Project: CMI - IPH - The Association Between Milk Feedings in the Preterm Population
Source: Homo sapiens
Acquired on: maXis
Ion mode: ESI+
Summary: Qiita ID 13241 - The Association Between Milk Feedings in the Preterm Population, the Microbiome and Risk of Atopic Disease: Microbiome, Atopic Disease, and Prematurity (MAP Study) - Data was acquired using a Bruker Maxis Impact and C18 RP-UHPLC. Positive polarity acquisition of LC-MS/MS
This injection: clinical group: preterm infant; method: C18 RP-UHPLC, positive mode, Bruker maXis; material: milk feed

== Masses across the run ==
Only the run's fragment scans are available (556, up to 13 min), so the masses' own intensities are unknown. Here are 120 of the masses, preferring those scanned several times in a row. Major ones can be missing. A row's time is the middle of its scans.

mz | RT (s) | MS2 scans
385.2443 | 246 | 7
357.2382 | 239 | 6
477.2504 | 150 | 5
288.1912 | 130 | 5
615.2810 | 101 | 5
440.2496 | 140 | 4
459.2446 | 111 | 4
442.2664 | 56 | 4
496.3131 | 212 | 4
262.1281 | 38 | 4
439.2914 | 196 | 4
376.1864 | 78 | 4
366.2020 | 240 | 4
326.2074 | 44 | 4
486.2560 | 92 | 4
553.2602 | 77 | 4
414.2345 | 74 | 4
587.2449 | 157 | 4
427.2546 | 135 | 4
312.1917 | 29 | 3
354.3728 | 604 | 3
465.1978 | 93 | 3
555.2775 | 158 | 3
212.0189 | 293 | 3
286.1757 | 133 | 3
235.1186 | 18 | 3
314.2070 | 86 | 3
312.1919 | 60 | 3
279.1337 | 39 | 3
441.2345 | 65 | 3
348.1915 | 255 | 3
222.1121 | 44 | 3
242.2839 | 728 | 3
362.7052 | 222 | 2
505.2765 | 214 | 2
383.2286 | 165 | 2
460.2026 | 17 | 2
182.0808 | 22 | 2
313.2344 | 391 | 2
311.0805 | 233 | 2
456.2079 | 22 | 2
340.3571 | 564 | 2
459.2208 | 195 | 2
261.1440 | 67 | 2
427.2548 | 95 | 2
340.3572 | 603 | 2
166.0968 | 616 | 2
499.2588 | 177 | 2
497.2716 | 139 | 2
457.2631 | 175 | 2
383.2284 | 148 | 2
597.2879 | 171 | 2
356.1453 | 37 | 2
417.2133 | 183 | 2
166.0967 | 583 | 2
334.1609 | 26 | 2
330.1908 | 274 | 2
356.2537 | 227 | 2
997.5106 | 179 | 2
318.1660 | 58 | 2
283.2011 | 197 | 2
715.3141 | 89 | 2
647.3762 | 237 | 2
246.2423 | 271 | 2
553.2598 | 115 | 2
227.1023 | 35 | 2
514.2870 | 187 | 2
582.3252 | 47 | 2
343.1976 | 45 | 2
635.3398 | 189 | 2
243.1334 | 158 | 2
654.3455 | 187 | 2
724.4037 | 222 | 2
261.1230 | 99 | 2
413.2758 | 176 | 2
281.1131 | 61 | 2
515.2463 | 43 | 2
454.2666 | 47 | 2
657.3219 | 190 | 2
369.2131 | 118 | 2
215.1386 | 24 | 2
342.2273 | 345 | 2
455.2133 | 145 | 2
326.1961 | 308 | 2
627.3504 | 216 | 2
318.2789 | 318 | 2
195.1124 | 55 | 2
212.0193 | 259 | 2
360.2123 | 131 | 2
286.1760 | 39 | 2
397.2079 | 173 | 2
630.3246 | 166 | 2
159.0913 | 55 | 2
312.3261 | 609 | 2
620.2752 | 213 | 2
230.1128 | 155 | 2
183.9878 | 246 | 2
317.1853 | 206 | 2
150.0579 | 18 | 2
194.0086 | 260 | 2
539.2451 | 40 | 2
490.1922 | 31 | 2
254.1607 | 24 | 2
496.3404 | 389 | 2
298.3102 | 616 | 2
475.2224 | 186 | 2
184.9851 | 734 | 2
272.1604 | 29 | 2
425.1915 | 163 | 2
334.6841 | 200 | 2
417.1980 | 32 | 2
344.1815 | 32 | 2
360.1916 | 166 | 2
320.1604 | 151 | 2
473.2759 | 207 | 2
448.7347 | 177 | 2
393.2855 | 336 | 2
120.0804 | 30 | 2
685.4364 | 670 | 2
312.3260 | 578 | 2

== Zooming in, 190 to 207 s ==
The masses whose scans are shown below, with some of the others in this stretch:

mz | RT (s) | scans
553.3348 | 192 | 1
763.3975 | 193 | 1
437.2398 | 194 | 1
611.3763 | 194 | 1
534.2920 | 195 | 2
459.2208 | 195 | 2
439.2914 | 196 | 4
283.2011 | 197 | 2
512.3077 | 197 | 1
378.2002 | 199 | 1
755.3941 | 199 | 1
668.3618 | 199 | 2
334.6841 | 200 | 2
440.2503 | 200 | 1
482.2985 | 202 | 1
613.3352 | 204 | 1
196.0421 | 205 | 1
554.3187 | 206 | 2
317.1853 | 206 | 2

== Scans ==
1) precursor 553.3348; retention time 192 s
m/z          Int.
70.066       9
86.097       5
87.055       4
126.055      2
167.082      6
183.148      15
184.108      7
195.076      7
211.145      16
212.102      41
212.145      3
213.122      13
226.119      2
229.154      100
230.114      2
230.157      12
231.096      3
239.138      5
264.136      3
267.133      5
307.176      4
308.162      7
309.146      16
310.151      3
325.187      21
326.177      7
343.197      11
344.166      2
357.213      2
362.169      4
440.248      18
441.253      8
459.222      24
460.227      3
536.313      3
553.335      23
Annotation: Likely formula C26H44N6O7 ([M+H]+, ion C26H45N6O7+). Estimated probability 0.97.
Fragment ions:
70.066: C4H8N+
86.097: C5H12N+
87.055: C3H7N2O+
167.082: C8H11N2O2+
183.148: C10H19N2O+
184.108: C8H14N3O2+
195.076: C9H11N2O3+
212.102: C9H14N3O3+
213.122: C8H15N5O2+•
229.154: C11H21N2O3+
239.138: C12H19N2O3+
267.133: C13H19N2O4+
325.187: C15H25N4O4+
343.197: C15H27N4O5+
440.248: C20H34N5O6+
553.335: C26H45N6O7+ (precursor)

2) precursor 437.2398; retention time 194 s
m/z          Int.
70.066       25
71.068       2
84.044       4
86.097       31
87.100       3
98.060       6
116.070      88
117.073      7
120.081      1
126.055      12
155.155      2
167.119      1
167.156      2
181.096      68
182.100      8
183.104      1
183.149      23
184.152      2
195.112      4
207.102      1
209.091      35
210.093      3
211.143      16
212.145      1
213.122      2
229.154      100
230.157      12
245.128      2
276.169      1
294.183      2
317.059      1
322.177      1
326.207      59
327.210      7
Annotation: Likely formula C21H32N4O6 ([M+H]+, ion C21H33N4O6+). Estimated probability 0.98. Class: Polypeptides.
Fragment ions:
70.066: C4H8N+
86.097: C5H12N+
98.060: C5H8NO+
116.070: C5H10NO2+
126.055: C6H8NO2+
181.096: C9H13N2O2+
183.149: C10H19N2O+
195.112: C10H15N2O2+
209.091: C10H13N2O3+
211.143: C11H19N2O2+
229.154: C11H21N2O3+
326.207: C16H28N3O4+
Structure candidates for C21H32N4O6 [M+H]+, most likely first:
CC(C)CC(NC(=O)C1CCCN1C(=O)C1CCC(=O)N1)C(=O)N1CCCC1C(=O)O (in silico), p=8%
CCC(C)C(NC(=O)C1CCCN1C(=O)C1CCCN1C(=O)C1CCC(=O)N1)C(=O)O (in silico), p=4%
other, p=88%

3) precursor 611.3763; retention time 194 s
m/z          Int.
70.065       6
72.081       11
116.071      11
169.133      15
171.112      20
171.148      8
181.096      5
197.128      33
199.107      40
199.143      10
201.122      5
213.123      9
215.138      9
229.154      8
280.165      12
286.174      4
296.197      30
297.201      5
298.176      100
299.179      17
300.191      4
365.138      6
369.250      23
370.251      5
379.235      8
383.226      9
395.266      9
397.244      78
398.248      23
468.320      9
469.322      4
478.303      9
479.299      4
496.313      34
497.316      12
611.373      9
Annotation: Likely formula C29H50N6O8 ([M+H]+, ion C29H51N6O8+). Estimated probability 0.92. Class: Polypeptides.
Fragment ions:
70.065: C4H8N+
72.081: C4H10N+
116.071: C5H10NO2+
169.133: C9H17N2O+
171.112: C8H15N2O2+
171.148: C9H19N2O+
181.096: C9H13N2O2+
197.128: C10H17N2O2+
199.107: C9H15N2O3+
199.143: C10H19N2O2+
213.123: C10H17N2O3+
215.138: C10H19N2O3+
229.154: C11H21N2O3+
280.165: C14H22N3O3+
296.197: C15H26N3O3+
298.176: C14H24N3O4+
300.191: C14H26N3O4+
397.244: C19H33N4O5+
468.320: C28H42N3O3+
496.313: C24H42N5O6+
611.373: C29H51N6O8+ (precursor)
Structure candidates for C29H50N6O8 [M+H]+, most likely first:
CC(C)C(NC(=O)C(NC(=O)C1CCCN1C(=O)C(N)C(C)O)C(C)C)C(=O)NC(C(=O)N1CCCC1C(=O)O)C(C)C (in silico), p=19%
other, p=81%

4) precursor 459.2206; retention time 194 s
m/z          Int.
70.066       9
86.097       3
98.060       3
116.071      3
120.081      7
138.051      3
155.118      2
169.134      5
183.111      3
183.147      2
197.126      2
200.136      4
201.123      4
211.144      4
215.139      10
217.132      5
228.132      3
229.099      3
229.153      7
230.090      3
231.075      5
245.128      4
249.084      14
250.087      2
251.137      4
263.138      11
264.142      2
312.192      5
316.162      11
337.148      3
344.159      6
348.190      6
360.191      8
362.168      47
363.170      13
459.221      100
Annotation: Elutes with scan 2, and together they fit one molecule, C21H32N4O6, as [M+H]+ there and [M+Na]+ here. The ion is then C21H32N4NaO6+.
Fragment ions:
70.066: C4H8N+
86.097: C5H12N+
98.060: C5H8NO+
116.071: C5H10NO2+
120.081: C8H10N+
155.118: C8H15N2O+
169.134: C9H17N2O+
183.111: C7H16N2NaO2+
197.126: C8H18N2NaO2+
200.136: C7H19N3NaO2+
201.123: C9H17N2O3+
211.144: C11H19N2O2+
217.132: C13H17N2O+
228.132: C8H19N3NaO3+
229.153: C11H21N2O3+
230.090: C10H13N3NaO2+
231.075: C12H11N2O3+
245.128: C14H17N2O2+
249.084: C10H14N2NaO4+
251.137: C11H20N2NaO3+
263.138: C14H19N2O3+
316.162: C15H23N3NaO3+
337.148: C13H22N4NaO5+
360.191: C19H26N3O4+ (loss of C2H6NNaO2)
362.168: C16H25N3NaO5+ (loss of C5H7NO)
459.221: C21H32N4NaO6+ (precursor)
Structure candidates for C21H32N4O6 [M+Na]+, most likely first:
CC(C)CC(NC(=O)C1CCCN1C(=O)C1CCC(=O)N1)C(=O)N1CCCC1C(=O)O (in silico), p=8%
CCC(C)C(NC(=O)C1CCCN1C(=O)C1CCC(=O)N1)C(=O)N1CCCC1C(=O)O (in silico), p=7%
other, p=85%

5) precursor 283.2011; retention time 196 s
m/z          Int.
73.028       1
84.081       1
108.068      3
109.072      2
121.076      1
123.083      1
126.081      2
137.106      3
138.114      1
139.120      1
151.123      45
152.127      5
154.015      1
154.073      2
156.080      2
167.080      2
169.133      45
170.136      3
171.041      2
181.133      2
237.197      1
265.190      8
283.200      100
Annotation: Ion C15H27N2O3+; neutral C15H26N2O3, RDBE 4; structure open.
Fragment ions:
151.123: C9H15N2+
169.133: C9H17N2O+
181.133: C10H17N2O+
265.190: C15H25N2O2+ (loss of H2O)
283.200: C15H27N2O3+ (precursor)

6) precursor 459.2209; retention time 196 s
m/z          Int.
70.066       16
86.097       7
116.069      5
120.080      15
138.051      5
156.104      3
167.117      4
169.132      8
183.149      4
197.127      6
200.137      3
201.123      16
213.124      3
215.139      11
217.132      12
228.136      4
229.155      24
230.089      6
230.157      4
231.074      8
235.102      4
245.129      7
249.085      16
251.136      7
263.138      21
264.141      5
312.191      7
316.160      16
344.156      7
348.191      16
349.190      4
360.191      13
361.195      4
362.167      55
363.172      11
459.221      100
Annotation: Comes out with scan 2, and the two masses fit one molecule, C21H32N4O6, as [M+H]+ there and [M+Na]+ here. That would make the ion C21H32N4NaO6+.
Fragment ions:
70.066: C4H8N+
86.097: C5H12N+
120.080: C8H10N+
167.117: C9H15N2O+
169.132: C9H17N2O+
183.149: C10H19N2O+
200.137: C7H19N3NaO2+
201.123: C9H17N2O3+
213.124: C13H18NaO+
217.132: C13H17N2O+
228.136: C13H19NNaO+
229.155: C11H21N2O3+
230.089: C10H13N3NaO2+
231.074: C10H12N2NaO3+
235.102: C5H16N4NaO5+
249.085: C10H14N2NaO4+
251.136: C11H20N2NaO3+
263.138: C14H19N2O3+
344.156: C16H23N3NaO4+
348.191: C18H26N3O4+
360.191: C19H26N3O4+ (loss of C2H6NNaO2)
362.167: C16H25N3NaO5+ (loss of C5H7NO)
459.221: C21H32N4NaO6+ (precursor)
Structure candidates for C21H32N4O6 [M+Na]+, most likely first:
CC(C)CC(NC(=O)C1CCCN1C(=O)C1CCC(=O)N1)C(=O)N1CCCC1C(=O)O (in silico), p=8%
CCC(C)C(NC(=O)C1CCCN1C(=O)C1CCC(=O)N1)C(=O)N1CCCC1C(=O)O (in silico), p=7%
other, p=85%

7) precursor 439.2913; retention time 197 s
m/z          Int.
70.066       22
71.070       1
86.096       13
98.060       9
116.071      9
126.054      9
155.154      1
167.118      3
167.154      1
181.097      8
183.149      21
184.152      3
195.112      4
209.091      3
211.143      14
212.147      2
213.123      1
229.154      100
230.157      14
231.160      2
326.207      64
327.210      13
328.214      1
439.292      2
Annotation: Likely formula C22H38N4O5 ([M+H]+, ion C22H39N4O5+). Estimated probability 0.96. Class: Polypeptides.
Fragment ions:
70.066: C4H8N+
86.096: C5H12N+
98.060: C5H8NO+
116.071: C5H10NO2+
126.054: C6H8NO2+
181.097: C9H13N2O2+
183.149: C10H19N2O+
195.112: C10H15N2O2+
211.143: C11H19N2O2+
229.154: C11H21N2O3+
326.207: C16H28N3O4+
439.292: C22H39N4O5+ (precursor)
Structure candidates for C22H38N4O5 [M+H]+, most likely first:
CC(C)CC(N)C(=O)N1CCCC1C(=O)N1CCCC1C(=O)NC(CC(C)C)C(=O)O, p=4%
CCC(C)C(NC(=O)C1CCCN1C(=O)C1CCCN1C(=O)C(N)CC(C)C)C(=O)O (in silico), p=4%
CCC(C)C(N)C(=O)N1CCCC1C(=O)N1CCCC1C(=O)NC(C(=O)O)C(C)CC (in silico), p=3%
CCC(C)C(N)C(=O)N1CCCC1C(=O)N1CCCC1C(=O)NC(CC(C)C)C(=O)O (in silico), p=3%
other, p=86%

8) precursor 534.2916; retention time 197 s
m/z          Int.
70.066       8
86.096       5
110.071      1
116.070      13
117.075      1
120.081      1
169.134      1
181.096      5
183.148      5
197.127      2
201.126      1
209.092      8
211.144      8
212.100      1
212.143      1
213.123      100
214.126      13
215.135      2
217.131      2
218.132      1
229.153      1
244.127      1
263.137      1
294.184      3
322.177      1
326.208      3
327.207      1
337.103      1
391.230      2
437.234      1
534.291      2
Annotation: Likely formula C26H39N5O7 ([M+H]+, ion C26H40N5O7+). Estimated probability 0.95.
Fragment ions:
86.096: C5H12N+
116.070: C5H10NO2+
181.096: C9H13N2O2+
183.148: C10H19N2O+
209.092: C10H13N2O3+
211.144: C11H19N2O2+
213.123: C10H17N2O3+
534.291: C26H40N5O7+ (precursor)

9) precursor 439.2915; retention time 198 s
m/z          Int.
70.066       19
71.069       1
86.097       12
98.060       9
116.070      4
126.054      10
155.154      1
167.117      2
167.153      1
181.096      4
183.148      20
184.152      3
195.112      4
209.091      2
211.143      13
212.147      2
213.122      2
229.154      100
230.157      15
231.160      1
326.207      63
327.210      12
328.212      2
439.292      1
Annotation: Likely formula C22H38N4O5 ([M+H]+, ion C22H39N4O5+). Estimated probability 1.00. Class: Polypeptides.
Fragment ions:
70.066: C4H8N+
86.097: C5H12N+
98.060: C5H8NO+
116.070: C5H10NO2+
126.054: C6H8NO2+
183.148: C10H19N2O+
195.112: C10H15N2O2+
211.143: C11H19N2O2+
229.154: C11H21N2O3+
326.207: C16H28N3O4+
439.292: C22H39N4O5+ (precursor)
Structure candidates for C22H38N4O5 [M+H]+, most likely first:
CC(C)CC(N)C(=O)N1CCCC1C(=O)N1CCCC1C(=O)NC(CC(C)C)C(=O)O, p=13%
CCC(C)C(N)C(=O)N1CCCC1C(=O)N1CCCC1C(=O)NC(CC(C)C)C(=O)O (in silico), p=6%
CCC(C)C(N)C(=O)N1CCCC1C(=O)N1CCCC1C(=O)NC(C(=O)O)C(C)CC (in silico), p=5%
CCC(C)C(NC(=O)C1CCCN1C(=O)C1CCCN1C(=O)C(N)CC(C)C)C(=O)O (in silico), p=4%
other, p=72%

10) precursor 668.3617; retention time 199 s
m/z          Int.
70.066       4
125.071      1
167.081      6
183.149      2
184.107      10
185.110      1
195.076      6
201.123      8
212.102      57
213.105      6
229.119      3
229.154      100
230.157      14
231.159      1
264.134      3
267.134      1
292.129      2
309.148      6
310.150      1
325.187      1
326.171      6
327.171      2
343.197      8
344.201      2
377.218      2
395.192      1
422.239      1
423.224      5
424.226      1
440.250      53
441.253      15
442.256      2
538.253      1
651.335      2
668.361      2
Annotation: Likely formula C30H49N7O10 ([M+H]+, ion C30H50N7O10+). Estimated probability 1.00. Class: Peptidomimetics.
Fragment ions:
167.081: C8H11N2O2+
184.107: C8H14N3O2+
195.076: C9H11N2O3+
201.123: C9H17N2O3+
212.102: C9H14N3O3+
229.154: C11H21N2O3+
309.148: C20H21O3+
343.197: C15H27N4O5+
423.224: C20H31N4O6+
668.361: C30H50N7O10+ (precursor)

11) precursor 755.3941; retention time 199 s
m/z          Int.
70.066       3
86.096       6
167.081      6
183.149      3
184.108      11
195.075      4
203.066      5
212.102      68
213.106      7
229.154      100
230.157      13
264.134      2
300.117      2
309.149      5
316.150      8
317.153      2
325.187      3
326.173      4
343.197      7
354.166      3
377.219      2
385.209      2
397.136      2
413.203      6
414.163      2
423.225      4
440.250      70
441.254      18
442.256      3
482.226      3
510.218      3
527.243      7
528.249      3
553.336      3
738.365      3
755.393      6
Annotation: Likely formula C33H54N8O12 ([M+H]+, ion C33H55N8O12+). Estimated probability 0.95.
Fragment ions:
86.096: C5H12N+
167.081: C8H11N2O2+
184.108: C8H14N3O2+
203.066: C7H11N2O5+
212.102: C9H14N3O3+
229.154: C11H21N2O3+
309.149: C20H21O3+
440.250: C20H34N5O6+
527.243: C22H35N6O9+
755.393: C33H55N8O12+ (precursor)

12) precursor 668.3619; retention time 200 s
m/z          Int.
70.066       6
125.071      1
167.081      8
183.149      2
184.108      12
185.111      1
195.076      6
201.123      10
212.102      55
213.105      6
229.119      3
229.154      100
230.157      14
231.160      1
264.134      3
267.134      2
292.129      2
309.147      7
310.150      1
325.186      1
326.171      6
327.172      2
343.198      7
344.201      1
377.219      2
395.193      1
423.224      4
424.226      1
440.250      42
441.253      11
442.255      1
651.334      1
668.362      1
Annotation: Likely formula C30H49N7O10 ([M+H]+, ion C30H50N7O10+). Estimated probability 1.00. Class: Peptidomimetics.
Fragment ions:
70.066: C4H8N+
167.081: C8H11N2O2+
184.108: C8H14N3O2+
195.076: C9H11N2O3+
201.123: C9H17N2O3+
212.102: C9H14N3O3+
229.154: C11H21N2O3+
309.147: C20H21O3+
343.198: C15H27N4O5+
423.224: C20H31N4O6+
668.362: C30H50N7O10+ (precursor)

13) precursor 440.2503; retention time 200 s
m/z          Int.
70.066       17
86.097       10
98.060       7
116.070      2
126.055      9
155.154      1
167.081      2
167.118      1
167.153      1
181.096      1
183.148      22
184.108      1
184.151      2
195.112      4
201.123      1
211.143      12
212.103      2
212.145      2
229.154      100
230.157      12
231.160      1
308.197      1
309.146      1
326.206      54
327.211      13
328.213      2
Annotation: Likely formula C20H33N5O6 ([M+H]+, ion C20H34N5O6+). Estimated probability 0.99. Class: Polypeptides.
Fragment ions:
70.066: C4H8N+
86.097: C5H12N+
98.060: C5H8NO+
126.055: C6H8NO2+
183.148: C10H19N2O+
211.143: C11H19N2O2+
229.154: C11H21N2O3+
326.206: C16H28N3O4+
Structure candidates for C20H33N5O6 [M+H]+, most likely first:
CCC(C)C(NC(=O)C1CCCN1C(=O)C1CCCN1C(=O)C(N)CC(N)=O)C(=O)O (in silico), p=8%
CC(C)CC(NC(=O)C1CCCN1C(=O)C1CCCN1C(=O)C(N)CC(N)=O)C(=O)O (in silico), p=6%
other, p=86%

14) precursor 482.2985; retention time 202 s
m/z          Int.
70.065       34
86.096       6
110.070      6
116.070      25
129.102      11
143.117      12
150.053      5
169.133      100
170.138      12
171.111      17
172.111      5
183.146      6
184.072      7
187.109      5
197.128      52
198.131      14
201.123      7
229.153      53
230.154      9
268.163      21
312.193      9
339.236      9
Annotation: Likely formula C23H39N5O6 ([M+H]+, ion C23H40N5O6+). Estimated probability 0.95. Class: Polypeptides.
Fragment ions:
70.065: C4H8N+
86.096: C5H12N+
110.070: C5H8N3+
116.070: C5H10NO2+
129.102: C6H13N2O+
143.117: C7H15N2O+
169.133: C9H17N2O+
172.111: C12H14N+
184.072: C7H10N3O3+
197.128: C10H17N2O2+
201.123: C9H17N2O3+
229.153: C11H21N2O3+

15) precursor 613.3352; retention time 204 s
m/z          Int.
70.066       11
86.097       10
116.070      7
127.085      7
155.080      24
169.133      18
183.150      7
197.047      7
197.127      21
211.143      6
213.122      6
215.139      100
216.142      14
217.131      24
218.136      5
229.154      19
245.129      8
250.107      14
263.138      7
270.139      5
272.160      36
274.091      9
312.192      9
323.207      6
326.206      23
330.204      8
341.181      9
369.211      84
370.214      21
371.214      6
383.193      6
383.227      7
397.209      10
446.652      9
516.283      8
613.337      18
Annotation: Likely formula C31H44N6O7 ([M+H]+, ion C31H45N6O7+). Estimated probability 0.91. Class: Polypeptides.
Fragment ions:
86.097: C5H12N+
116.070: C5H10NO2+
127.085: C6H11N2O+
155.080: C7H11N2O2+
169.133: C9H17N2O+
211.143: C11H19N2O2+
215.139: C10H19N2O3+
229.154: C11H21N2O3+
245.129: C14H17N2O2+
263.138: C14H19N2O3+
270.139: C7H20N5O6+
272.160: C12H22N3O4+
274.091: C11H16NO7+
323.207: C16H27N4O3+
326.206: C16H28N3O4+
341.181: C15H25N4O5+
369.211: C17H29N4O5+
383.193: C17H27N4O6+
383.227: C18H31N4O5+
613.337: C31H45N6O7+ (precursor)
Structure candidates for C31H44N6O7 [M+H]+, most likely first:
CC(C)C(NC(=O)C1CCCN1C(=O)CNC(=O)C1CCCN1C(=O)C(Cc1ccccc1)NC(=O)C1CCCN1)C(=O)O (in silico), p=22%
other, p=78%

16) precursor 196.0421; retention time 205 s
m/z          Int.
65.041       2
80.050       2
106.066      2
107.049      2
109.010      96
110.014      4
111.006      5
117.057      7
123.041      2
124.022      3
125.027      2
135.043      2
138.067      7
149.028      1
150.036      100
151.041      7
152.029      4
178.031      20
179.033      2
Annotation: Likely formula C9H9NO2S ([M+H]+, ion C9H10NO2S+). Estimated probability 0.97.
Fragment ions:
109.010: C6H5S+ (loss of C3H5NO2)
150.036: C8H8NS+ (loss of CH2O2)
178.031: C9H8NOS+ (loss of H2O)
Structure candidates for C9H9NO2S [M+H]+, most likely first:
3-(2-hydroxyethyl)-1,3-benzothiazol-2-one, O=c1sc2ccccc2n1CCO, p=11%
other, p=89%

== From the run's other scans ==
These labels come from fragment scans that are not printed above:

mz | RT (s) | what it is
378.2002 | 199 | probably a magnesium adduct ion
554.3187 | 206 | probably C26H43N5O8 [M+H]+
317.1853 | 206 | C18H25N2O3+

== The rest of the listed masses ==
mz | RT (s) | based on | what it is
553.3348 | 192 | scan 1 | probably C26H44N6O7 [M+H]+
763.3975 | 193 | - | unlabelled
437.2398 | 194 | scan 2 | probably C21H32N4O6 [M+H]+
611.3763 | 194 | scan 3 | probably C29H50N6O8 [M+H]+
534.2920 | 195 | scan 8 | probably C26H39N5O7 [M+H]+
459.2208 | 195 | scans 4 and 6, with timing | probably [M+Na]+ of the molecule that gives 437.2398 (C21H32N4O6)
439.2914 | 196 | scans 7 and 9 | probably C22H38N4O5 [M+H]+
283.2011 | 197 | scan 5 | C15H27N2O3+
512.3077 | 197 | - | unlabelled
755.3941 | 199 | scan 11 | probably C33H54N8O12 [M+H]+
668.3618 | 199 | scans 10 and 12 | probably C30H49N7O10 [M+H]+
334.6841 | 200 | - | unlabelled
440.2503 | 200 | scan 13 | probably C20H33N5O6 [M+H]+
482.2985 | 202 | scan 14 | probably C23H39N5O6 [M+H]+
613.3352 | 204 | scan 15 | probably C31H44N6O7 [M+H]+
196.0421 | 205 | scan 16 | probably C9H9NO2S [M+H]+

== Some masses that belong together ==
- At 194 s, 2 masses probably come from one molecule, C21H32N4O6: 437.2398 [M+H]+ and 459.2208 [M+Na]+.